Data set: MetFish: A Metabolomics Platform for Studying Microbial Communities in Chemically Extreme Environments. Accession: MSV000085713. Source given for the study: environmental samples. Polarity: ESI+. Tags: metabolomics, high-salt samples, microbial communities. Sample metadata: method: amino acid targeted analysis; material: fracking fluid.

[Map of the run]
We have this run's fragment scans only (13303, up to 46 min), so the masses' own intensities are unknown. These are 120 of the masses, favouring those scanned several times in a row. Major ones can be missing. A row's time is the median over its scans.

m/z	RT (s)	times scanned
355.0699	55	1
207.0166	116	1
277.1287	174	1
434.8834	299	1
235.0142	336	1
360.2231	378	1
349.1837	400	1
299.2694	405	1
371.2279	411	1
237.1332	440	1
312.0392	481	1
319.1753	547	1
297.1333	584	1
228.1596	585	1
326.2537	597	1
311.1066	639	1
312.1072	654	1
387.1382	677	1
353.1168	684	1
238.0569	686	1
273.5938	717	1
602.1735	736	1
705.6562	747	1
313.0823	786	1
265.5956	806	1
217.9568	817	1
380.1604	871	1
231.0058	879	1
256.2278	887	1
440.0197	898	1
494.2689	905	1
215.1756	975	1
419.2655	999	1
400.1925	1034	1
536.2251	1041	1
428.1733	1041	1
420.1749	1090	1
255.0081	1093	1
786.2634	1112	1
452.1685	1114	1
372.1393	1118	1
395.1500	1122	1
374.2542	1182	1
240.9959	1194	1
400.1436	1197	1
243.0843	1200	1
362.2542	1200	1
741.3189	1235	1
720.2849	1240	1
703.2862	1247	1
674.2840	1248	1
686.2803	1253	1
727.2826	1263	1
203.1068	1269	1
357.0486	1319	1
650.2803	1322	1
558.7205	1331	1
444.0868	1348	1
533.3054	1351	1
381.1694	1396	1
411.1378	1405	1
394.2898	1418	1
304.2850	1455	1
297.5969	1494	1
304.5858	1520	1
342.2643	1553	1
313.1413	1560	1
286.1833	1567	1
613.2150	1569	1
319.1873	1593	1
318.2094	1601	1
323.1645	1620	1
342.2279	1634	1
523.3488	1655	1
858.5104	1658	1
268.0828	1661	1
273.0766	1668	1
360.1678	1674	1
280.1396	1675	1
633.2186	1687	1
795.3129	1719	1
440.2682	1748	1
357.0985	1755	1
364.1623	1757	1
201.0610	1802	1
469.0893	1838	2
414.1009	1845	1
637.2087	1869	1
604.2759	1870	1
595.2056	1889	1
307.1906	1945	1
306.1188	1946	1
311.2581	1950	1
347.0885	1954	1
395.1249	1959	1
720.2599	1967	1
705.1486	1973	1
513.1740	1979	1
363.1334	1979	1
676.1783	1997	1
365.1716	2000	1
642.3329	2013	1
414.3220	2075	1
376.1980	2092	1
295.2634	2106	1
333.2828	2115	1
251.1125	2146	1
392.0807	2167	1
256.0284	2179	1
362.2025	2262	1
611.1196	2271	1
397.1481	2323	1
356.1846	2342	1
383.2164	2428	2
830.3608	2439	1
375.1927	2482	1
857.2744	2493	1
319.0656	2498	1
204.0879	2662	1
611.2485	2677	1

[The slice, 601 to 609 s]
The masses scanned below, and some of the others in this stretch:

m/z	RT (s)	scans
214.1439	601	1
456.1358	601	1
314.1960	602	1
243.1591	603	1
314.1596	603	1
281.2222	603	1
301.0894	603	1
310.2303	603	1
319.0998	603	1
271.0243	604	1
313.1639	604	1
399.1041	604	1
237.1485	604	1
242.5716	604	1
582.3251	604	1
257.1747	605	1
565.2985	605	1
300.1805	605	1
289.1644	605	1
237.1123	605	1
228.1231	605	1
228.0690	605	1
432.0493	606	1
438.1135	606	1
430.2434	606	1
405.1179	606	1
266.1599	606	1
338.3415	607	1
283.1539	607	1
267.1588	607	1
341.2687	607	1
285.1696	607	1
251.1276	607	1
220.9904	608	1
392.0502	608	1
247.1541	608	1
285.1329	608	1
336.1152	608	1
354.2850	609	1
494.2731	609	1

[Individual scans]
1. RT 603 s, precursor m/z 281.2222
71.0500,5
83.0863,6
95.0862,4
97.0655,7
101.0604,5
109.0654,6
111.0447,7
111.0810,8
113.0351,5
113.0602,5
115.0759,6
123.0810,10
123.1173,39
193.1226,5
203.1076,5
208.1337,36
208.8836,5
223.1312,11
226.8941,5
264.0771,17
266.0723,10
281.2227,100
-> Low-mass fragments fit 123.1173 C9H15+, 123.0810 C8H11O+, 115.0759 C6H11O2+, 113.0602 C6H9O2+, 113.0351 C4H5N2O2+, 111.0810 C7H11O+, 111.0447 C6H7O2+, 109.0654 C7H9O+, 101.0604 C5H9O2+, 97.0655 C6H9O+, 95.0862 C7H11+, 83.0863 C6H11+, 71.0500 C4H7O+.

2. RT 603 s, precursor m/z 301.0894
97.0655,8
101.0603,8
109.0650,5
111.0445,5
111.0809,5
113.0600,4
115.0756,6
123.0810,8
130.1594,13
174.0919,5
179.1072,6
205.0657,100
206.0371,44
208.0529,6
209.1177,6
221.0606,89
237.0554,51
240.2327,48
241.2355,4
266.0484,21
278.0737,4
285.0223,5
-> Low-mass fragments fit 123.0810 C8H11O+, 111.0445 C6H7O2+, 101.0603 C5H9O2+, 97.0655 C6H9O+.

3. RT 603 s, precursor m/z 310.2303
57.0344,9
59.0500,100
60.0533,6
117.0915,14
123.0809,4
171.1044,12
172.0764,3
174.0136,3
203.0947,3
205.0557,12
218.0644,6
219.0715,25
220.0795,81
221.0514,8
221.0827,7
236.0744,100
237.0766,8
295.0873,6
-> Low-mass fragments fit 59.0500 C3H7O+, 57.0344 C3H5O+.

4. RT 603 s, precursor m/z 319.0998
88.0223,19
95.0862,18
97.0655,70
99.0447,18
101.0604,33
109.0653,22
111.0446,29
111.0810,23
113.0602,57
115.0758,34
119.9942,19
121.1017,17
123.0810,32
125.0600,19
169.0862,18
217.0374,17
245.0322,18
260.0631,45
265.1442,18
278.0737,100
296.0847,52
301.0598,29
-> Low-mass fragments fit 123.0810 C8H11O+, 121.1017 C9H13+, 115.0758 C6H11O2+, 113.0602 C6H9O2+, 111.0810 C7H11O+, 111.0446 C6H7O2+, 109.0653 C7H9O+, 101.0604 C5H9O2+, 99.0447 C5H7O2+, 97.0655 C6H9O+, 95.0862 C7H11+.

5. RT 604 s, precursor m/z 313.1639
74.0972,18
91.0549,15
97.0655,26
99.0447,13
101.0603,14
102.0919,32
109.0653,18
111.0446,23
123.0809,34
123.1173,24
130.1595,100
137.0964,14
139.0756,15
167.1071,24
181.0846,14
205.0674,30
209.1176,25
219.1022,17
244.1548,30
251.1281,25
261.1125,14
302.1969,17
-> Tentative composition C16H25O6+. This spectrum alone may not be enough to confirm it.
Fragment ions: 91.0549: C7H7+; 97.0655: C6H9O+; 99.0447: C5H7O2+; 101.0603: C5H9O2+; 109.0653: C7H9O+; 111.0446: C6H7O2+; 123.0809: C8H11O+ (loss of C8H14O5); 123.1173: C9H15+ (loss of C7H10O6); 137.0964: C9H13O+ (loss of C7H12O5); 139.0756: C8H11O2+ (loss of C8H14O4); 167.1071: C10H15O2+ (loss of C6H10O4); 209.1176: C12H17O3+ (loss of C4H8O3); 219.1022: C13H15O3+; 251.1281: C14H19O4+ (loss of C2H6O2); 261.1125: C15H17O4+

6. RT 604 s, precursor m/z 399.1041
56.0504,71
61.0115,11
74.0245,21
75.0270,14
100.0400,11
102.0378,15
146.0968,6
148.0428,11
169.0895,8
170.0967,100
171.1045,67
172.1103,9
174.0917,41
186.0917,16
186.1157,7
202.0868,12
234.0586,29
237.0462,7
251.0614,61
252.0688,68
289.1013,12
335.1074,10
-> Tentatively CN(C)c1cccc2c(S(=O)(=O)NC(CCS(C)=O)C(=O)O)cccc12 or a related isomer (C17H22N2O5S2, [M+H]+).
Possible structures for C17H22N2O5S2 [M+H]+ (probability): 0.33 CN(C)c1cccc2c(S(=O)(=O)NC(CCS(C)=O)C(=O)O)cccc12; 0.67 other
Fragment ions: 56.0504: C3H6N+; 61.0115: C2H5S+; 74.0245: C2H4NO2+; 75.0270: C3H7S+; 100.0400: C4H6NO2+; 102.0378: C4H8NS+; 146.0968: C10H12N+; 148.0428: C5H10NO2S+; 186.0917: C12H12NO+; 202.0868: C12H12NO2+ (loss of C5H11NO3S2); 234.0586: C12H12NO2S+ (loss of C5H11NO3S); 251.0614: C12H13NO3S+•; 289.1013: C15H17N2O2S+ (loss of C2H6O3S); 335.1074: C16H19N2O4S+ (loss of CH4OS)

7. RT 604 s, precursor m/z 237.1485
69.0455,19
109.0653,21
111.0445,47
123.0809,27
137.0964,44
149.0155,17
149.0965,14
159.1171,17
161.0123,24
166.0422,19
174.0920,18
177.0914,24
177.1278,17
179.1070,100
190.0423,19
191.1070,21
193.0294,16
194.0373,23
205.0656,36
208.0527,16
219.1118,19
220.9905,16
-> The ion is C14H21O3+.
Fragment ions: 109.0653: C7H9O+ (loss of C7H12O2); 111.0445: C6H7O2+ (loss of C8H14O); 123.0809: C8H11O+ (loss of C6H10O2); 137.0964: C9H13O+ (loss of C5H8O2); 149.0965: C10H13O+ (loss of C4H8O2); 159.1171: C12H15+ (loss of C2H6O3); 177.0914: C11H13O2+ (loss of C3H8O); 177.1278: C12H17O+ (loss of C2H4O2); 179.1070: C11H15O2+ (loss of C3H6O); 191.1070: C12H15O2+ (loss of C2H6O)

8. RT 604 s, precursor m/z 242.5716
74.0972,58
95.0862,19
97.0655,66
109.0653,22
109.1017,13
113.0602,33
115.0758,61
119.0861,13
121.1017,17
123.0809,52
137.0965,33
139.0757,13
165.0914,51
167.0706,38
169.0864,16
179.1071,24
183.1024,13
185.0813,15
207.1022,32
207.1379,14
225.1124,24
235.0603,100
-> No confident match or formula.

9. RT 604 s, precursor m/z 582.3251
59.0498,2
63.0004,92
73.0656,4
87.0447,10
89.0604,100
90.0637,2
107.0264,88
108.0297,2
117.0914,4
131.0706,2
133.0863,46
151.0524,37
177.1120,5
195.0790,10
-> Ion C24H53ClNO12+, likely [M+NH4]+ of C24H49ClO12; structure open. Class: Organooxygen compounds.
Possible structures for C24H49ClO12 [M+NH4]+ (probability): 0.47 OCCOCCOCCOCCOCCOCCOCCOCCOCCOCCOCCOCCCl; 0.53 other
Fragment ions: 63.0004: C2H4Cl+; 73.0656: C4H9O+; 87.0447: C4H7O2+; 89.0604: C4H9O2+; 107.0264: C4H8ClO+; 133.0863: C6H13O3+; 151.0524: C6H12ClO2+; 195.0790: C8H16ClO3+

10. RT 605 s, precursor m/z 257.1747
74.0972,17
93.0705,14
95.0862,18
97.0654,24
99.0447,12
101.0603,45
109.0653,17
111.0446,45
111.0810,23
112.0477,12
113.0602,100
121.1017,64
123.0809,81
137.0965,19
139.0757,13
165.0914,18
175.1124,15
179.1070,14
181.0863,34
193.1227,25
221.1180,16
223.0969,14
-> Tentative composition C14H25O4+.
Fragment ions: 93.0705: C7H9+ (loss of C7H16O4); 95.0862: C7H11+ (loss of C7H14O4); 97.0654: C6H9O+ (loss of C8H16O3); 99.0447: C5H7O2+ (loss of C9H18O2); 101.0603: C5H9O2+ (loss of C9H16O2); 109.0653: C7H9O+ (loss of C7H16O3); 111.0446: C6H7O2+ (loss of C8H18O2); 111.0810: C7H11O+ (loss of C7H14O3); 113.0602: C6H9O2+ (loss of C8H16O2); 121.1017: C9H13+ (loss of C5H12O4); 123.0809: C8H11O+ (loss of C6H14O3); 137.0965: C9H13O+ (loss of C5H12O3); 139.0757: C8H11O2+ (loss of C6H14O2); 175.1124: C12H15O+; 179.1070: C11H15O2+; 193.1227: C12H17O2+

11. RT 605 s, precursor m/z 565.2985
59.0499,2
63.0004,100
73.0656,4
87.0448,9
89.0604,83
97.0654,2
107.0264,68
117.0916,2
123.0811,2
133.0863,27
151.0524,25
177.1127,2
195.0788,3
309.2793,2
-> Comes out with scan 9, and together they fit one molecule, C24H49ClO12, as [M+NH4]+ there and [M+H]+ here. That would make the ion C24H50ClO12+.
Fragment ions: 63.0004: C2H4Cl+; 87.0448: C4H7O2+; 89.0604: C4H9O2+; 107.0264: C4H8ClO+; 133.0863: C6H13O3+; 151.0524: C6H12ClO2+

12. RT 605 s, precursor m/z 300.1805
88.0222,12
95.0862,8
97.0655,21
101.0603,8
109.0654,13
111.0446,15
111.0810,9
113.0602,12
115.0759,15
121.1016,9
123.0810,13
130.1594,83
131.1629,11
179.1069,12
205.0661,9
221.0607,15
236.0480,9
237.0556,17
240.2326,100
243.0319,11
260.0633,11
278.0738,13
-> The ion is C15H26NO5+.

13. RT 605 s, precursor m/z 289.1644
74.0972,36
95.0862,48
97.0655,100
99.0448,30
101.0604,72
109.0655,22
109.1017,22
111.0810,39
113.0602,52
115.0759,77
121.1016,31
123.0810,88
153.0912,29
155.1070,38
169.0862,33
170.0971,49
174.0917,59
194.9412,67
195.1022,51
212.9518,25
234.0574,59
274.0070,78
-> Precursor loses C6H12O6 to 109.1017. Low-mass fragments fit 123.0810 C8H11O+, 121.1016 C9H13+, 115.0759 C6H11O2+, 113.0602 C6H9O2+, 111.0810 C7H11O+, 109.1017 C8H13+, 109.0655 C7H9O+, 101.0604 C5H9O2+, 99.0448 C5H7O2+, 97.0655 C6H9O+, 95.0862 C7H11+, 74.0972 C4H12N+.

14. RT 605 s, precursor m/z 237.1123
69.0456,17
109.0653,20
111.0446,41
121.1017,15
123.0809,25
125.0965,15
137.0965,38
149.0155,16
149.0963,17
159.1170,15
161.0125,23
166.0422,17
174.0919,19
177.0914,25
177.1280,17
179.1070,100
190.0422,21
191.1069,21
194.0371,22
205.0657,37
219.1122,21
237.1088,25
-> The ion is C13H17O4+.
Fragment ions: 109.0653: C7H9O+ (loss of C6H8O3); 111.0446: C6H7O2+ (loss of C7H10O2); 121.1017: C9H13+ (loss of C4H4O4); 123.0809: C8H11O+ (loss of C5H6O3); 125.0965: C8H13O+ (loss of C5H4O3); 137.0965: C9H13O+ (loss of C4H4O3); 149.0963: C10H13O+ (loss of C3H4O3); 159.1170: C12H15+ (loss of CH2O4); 177.0914: C11H13O2+ (loss of C2H4O2); 179.1070: C11H15O2+ (loss of C2H2O2); 191.1069: C12H15O2+ (loss of CH2O2)

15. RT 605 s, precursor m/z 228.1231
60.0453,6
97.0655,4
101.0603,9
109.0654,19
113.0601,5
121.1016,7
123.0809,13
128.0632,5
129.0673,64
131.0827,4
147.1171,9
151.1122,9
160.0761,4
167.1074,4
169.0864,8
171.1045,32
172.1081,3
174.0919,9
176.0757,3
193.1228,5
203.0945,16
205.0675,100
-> Tentative composition C11H18NO4+. Another ion of the same compound would help confirm this. Some main peaks are unassigned, so the spectrum may be mixed.

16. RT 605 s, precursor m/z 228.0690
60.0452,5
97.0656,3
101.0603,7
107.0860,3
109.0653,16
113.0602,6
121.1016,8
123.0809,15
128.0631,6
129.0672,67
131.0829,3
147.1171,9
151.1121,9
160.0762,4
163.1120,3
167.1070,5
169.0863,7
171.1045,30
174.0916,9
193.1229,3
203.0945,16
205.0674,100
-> Low-mass fragments fit 123.0809 C8H11O+, 121.1016 C9H13+, 113.0602 C6H9O2+, 109.0653 C7H9O+, 101.0603 C5H9O2+, 60.0452 C2H6NO+.

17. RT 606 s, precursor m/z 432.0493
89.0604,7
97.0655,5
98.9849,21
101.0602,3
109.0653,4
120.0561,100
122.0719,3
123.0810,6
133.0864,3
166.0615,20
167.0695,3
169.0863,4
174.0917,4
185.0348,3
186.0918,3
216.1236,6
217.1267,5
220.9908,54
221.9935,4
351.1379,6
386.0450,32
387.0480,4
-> Precursor loses CH2O2 to 386.0450. Low-mass fragments fit 123.0810 C8H11O+, 120.0561 C6H6N3+, 97.0655 C6H9O+, 89.0604 C4H9O2+.

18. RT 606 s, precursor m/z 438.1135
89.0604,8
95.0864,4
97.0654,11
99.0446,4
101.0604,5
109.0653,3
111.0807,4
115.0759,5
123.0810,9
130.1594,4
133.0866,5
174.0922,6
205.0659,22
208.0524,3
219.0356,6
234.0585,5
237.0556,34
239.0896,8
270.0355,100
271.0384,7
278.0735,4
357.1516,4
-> Low-mass fragments fit 123.0810 C8H11O+, 115.0759 C6H11O2+, 101.0604 C5H9O2+, 97.0654 C6H9O+, 89.0604 C4H9O2+.

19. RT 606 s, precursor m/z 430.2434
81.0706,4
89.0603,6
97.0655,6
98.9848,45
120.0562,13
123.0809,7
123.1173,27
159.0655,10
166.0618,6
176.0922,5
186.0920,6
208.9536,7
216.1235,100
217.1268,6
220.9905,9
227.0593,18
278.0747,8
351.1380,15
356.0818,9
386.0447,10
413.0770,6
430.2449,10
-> Low-mass fragments fit 123.1173 C9H15+, 123.0809 C8H11O+, 120.0562 C6H6N3+, 97.0655 C6H9O+, 89.0603 C4H9O2+.

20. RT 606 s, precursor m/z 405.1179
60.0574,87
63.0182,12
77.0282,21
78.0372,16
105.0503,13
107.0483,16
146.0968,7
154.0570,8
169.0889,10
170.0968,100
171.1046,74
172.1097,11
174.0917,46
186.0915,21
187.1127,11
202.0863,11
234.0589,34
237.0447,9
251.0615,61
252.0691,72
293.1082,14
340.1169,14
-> Low-mass fragments fit 146.0968 C10H12N+.

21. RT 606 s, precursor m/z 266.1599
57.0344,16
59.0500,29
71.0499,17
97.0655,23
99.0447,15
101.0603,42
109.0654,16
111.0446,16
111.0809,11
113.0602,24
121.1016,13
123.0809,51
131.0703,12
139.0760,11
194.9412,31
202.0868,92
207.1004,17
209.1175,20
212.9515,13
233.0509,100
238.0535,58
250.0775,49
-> Low-mass fragments fit 109.0654 C7H9O+, 101.0603 C5H9O2+, 97.0655 C6H9O+, 71.0499 C4H7O+, 59.0500 C3H7O+, 57.0344 C3H5O+.

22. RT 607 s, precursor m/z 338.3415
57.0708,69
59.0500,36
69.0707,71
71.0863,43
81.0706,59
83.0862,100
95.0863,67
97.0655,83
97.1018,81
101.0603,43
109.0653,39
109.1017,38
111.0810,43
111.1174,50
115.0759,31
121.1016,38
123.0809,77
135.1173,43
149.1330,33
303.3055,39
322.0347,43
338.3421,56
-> Ion C22H44NO+, likely [M+H]+ of C22H43NO; structure open. Class: Fatty Acyls.
Fragment ions: 57.0708: C4H9+; 59.0500: C3H7O+; 69.0707: C5H9+; 71.0863: C5H11+; 81.0706: C6H9+; 83.0862: C6H11+; 95.0863: C7H11+; 97.0655: C6H9O+; 97.1018: C7H13+; 109.0653: C7H9O+; 109.1017: C8H13+; 111.0810: C7H11O+; 111.1174: C8H15+; 121.1016: C9H13+; 123.0809: C8H11O+; 135.1173: C10H15+; 149.1330: C11H17+; 303.3055: C22H39+ (loss of H2O + NH3); 338.3421: precursor

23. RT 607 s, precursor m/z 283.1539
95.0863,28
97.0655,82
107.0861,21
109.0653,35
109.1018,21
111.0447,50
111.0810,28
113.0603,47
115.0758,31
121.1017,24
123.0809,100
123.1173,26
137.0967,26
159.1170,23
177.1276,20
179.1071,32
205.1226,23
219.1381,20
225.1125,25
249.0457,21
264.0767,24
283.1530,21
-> Ion C15H23O5+, likely [M+H]+ of C15H22O5; structure open.
Fragment ions: 95.0863: C7H11+ (loss of C8H12O5); 97.0655: C6H9O+ (loss of C9H14O4); 107.0861: C8H11+ (loss of C7H12O5); 109.0653: C7H9O+ (loss of C8H14O4); 109.1018: C8H13+ (loss of C7H10O5); 111.0447: C6H7O2+ (loss of C9H16O3); 111.0810: C7H11O+ (loss of C8H12O4); 113.0603: C6H9O2+ (loss of C9H14O3); 115.0758: C6H11O2+ (loss of C9H12O3); 121.1017: C9H13+ (loss of C6H10O5); 123.0809: C8H11O+ (loss of C7H12O4); 123.1173: C9H15+ (loss of C6H8O5); 137.0967: C9H13O+ (loss of C6H10O4); 159.1170: C12H15+ (loss of C3H8O5); 177.1276: C12H17O+ (loss of C3H6O4); 179.1071: C11H15O2+ (loss of C4H8O3); 205.1226: C13H17O2+ (loss of C2H6O3); 219.1381: C14H19O2+ (loss of CH2O2 + H2O); 225.1125: C12H17O4+ (loss of C3H6O); 283.1530: precursor

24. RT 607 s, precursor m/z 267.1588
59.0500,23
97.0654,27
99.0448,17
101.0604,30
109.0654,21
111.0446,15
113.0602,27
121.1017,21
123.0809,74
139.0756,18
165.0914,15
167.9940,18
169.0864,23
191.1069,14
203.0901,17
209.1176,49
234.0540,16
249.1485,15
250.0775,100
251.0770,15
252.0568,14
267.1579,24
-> The ion is C15H23O4+.
Fragment ions: 59.0500: C3H7O+; 97.0654: C6H9O+ (loss of C9H14O3); 99.0448: C5H7O2+ (loss of C10H16O2); 101.0604: C5H9O2+ (loss of C10H14O2); 109.0654: C7H9O+ (loss of C8H14O3); 111.0446: C6H7O2+ (loss of C9H16O2); 113.0602: C6H9O2+ (loss of C9H14O2); 121.1017: C9H13+ (loss of C6H10O4); 123.0809: C8H11O+ (loss of C7H12O3); 139.0756: C8H11O2+ (loss of C7H12O2); 165.0914: C10H13O2+ (loss of C5H10O2); 169.0864: C9H13O3+ (loss of C6H10O); 191.1069: C12H15O2+ (loss of C3H8O2); 209.1176: C12H17O3+ (loss of C3H6O); 267.1579: precursor

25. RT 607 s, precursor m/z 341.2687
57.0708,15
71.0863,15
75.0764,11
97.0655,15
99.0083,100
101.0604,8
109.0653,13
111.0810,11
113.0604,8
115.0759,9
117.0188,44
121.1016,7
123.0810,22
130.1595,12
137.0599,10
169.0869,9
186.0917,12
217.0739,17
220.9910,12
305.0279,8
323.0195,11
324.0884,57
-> Ion C20H37O4+, likely [M+H]+ of C20H36O4; structure open. Class: Fatty Acyls.
Fragment ions: 57.0708: C4H9+; 71.0863: C5H11+; 97.0655: C6H9O+; 99.0083: C4H3O3+; 101.0604: C5H9O2+; 109.0653: C7H9O+; 111.0810: C7H11O+; 113.0604: C6H9O2+; 115.0759: C6H11O2+; 117.0188: C4H5O4+; 121.1016: C9H13+; 123.0810: C8H11O+; 137.0599: C8H9O2+; 169.0869: C9H13O3+ (loss of C11H24O)

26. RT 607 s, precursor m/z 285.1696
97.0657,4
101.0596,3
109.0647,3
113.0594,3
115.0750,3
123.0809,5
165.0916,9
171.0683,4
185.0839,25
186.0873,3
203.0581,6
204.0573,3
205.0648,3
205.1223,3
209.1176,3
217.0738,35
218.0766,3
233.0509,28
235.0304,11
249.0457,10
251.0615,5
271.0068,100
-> Tentative composition C15H25O5+. Another ion of the same compound would help confirm this. Some main peaks are unassigned, so the spectrum may be mixed.

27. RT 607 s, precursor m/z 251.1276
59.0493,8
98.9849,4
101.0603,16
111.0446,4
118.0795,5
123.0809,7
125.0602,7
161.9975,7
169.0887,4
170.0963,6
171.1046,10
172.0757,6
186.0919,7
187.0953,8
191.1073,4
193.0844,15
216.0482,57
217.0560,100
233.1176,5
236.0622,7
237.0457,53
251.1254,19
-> Low-mass fragments fit 125.0602 C7H9O2+, 123.0809 C8H11O+, 101.0603 C5H9O2+, 59.0493 C3H7O+.

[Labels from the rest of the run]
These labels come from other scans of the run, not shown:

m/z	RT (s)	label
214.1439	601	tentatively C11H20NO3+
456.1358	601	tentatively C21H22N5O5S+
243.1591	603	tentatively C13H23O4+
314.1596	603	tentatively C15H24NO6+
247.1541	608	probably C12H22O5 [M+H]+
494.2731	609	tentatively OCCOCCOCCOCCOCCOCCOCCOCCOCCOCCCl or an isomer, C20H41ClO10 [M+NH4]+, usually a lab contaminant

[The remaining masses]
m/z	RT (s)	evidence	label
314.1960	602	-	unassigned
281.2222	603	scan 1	unassigned
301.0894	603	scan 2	unassigned
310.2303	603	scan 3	unassigned
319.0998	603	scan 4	unassigned
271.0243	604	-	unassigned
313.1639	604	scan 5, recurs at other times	tentatively C16H25O6+ (perhaps background, or a peak's tail)
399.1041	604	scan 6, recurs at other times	tentatively CN(C)c1cccc2c(S(=O)(=O)NC(CCS(C)=O)C(=O)O)cccc12 or an isomer, C17H22N2O5S2 [M+H]+ (perhaps background, or a peak's tail)
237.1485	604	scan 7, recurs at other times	C14H21O3+ (perhaps background, or a peak's tail)
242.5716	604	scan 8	unassigned
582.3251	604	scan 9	probably C24H49ClO12 [M+NH4]+
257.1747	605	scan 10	tentatively C14H25O4+
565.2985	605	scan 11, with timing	probably [M+H]+ of the molecule that gives 582.3251 (C24H49ClO12)
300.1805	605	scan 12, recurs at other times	probably C15H26NO5+ (perhaps background, or a peak's tail)
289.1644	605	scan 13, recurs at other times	unassigned (perhaps background, or a peak's tail)
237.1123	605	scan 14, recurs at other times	C13H17O4+ (perhaps background, or a peak's tail)
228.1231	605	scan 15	tentatively C11H18NO4+ (the spectrum may be mixed)
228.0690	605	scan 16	unassigned
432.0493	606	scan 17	unassigned
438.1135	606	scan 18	unassigned
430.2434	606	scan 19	unassigned
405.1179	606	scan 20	unassigned
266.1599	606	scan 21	unassigned
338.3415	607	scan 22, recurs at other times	probably C22H43NO [M+H]+ (perhaps background, or a peak's tail)
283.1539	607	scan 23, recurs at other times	probably C15H22O5 [M+H]+ (perhaps background, or a peak's tail)
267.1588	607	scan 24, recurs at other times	C15H23O4+ (perhaps background, or a peak's tail)
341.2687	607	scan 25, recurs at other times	probably C20H36O4 [M+H]+ (perhaps background, or a peak's tail)
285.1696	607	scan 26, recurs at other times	tentatively C15H25O5+ (the spectrum may be mixed) (perhaps background, or a peak's tail)
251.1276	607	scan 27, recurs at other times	unassigned (perhaps background, or a peak's tail)
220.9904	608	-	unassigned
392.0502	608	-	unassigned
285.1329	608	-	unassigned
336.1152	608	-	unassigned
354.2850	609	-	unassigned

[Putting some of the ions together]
- At 604 s, 2 masses probably come from one molecule, C24H49ClO12: 582.3251 [M+NH4]+ and 565.2985 [M+H]+.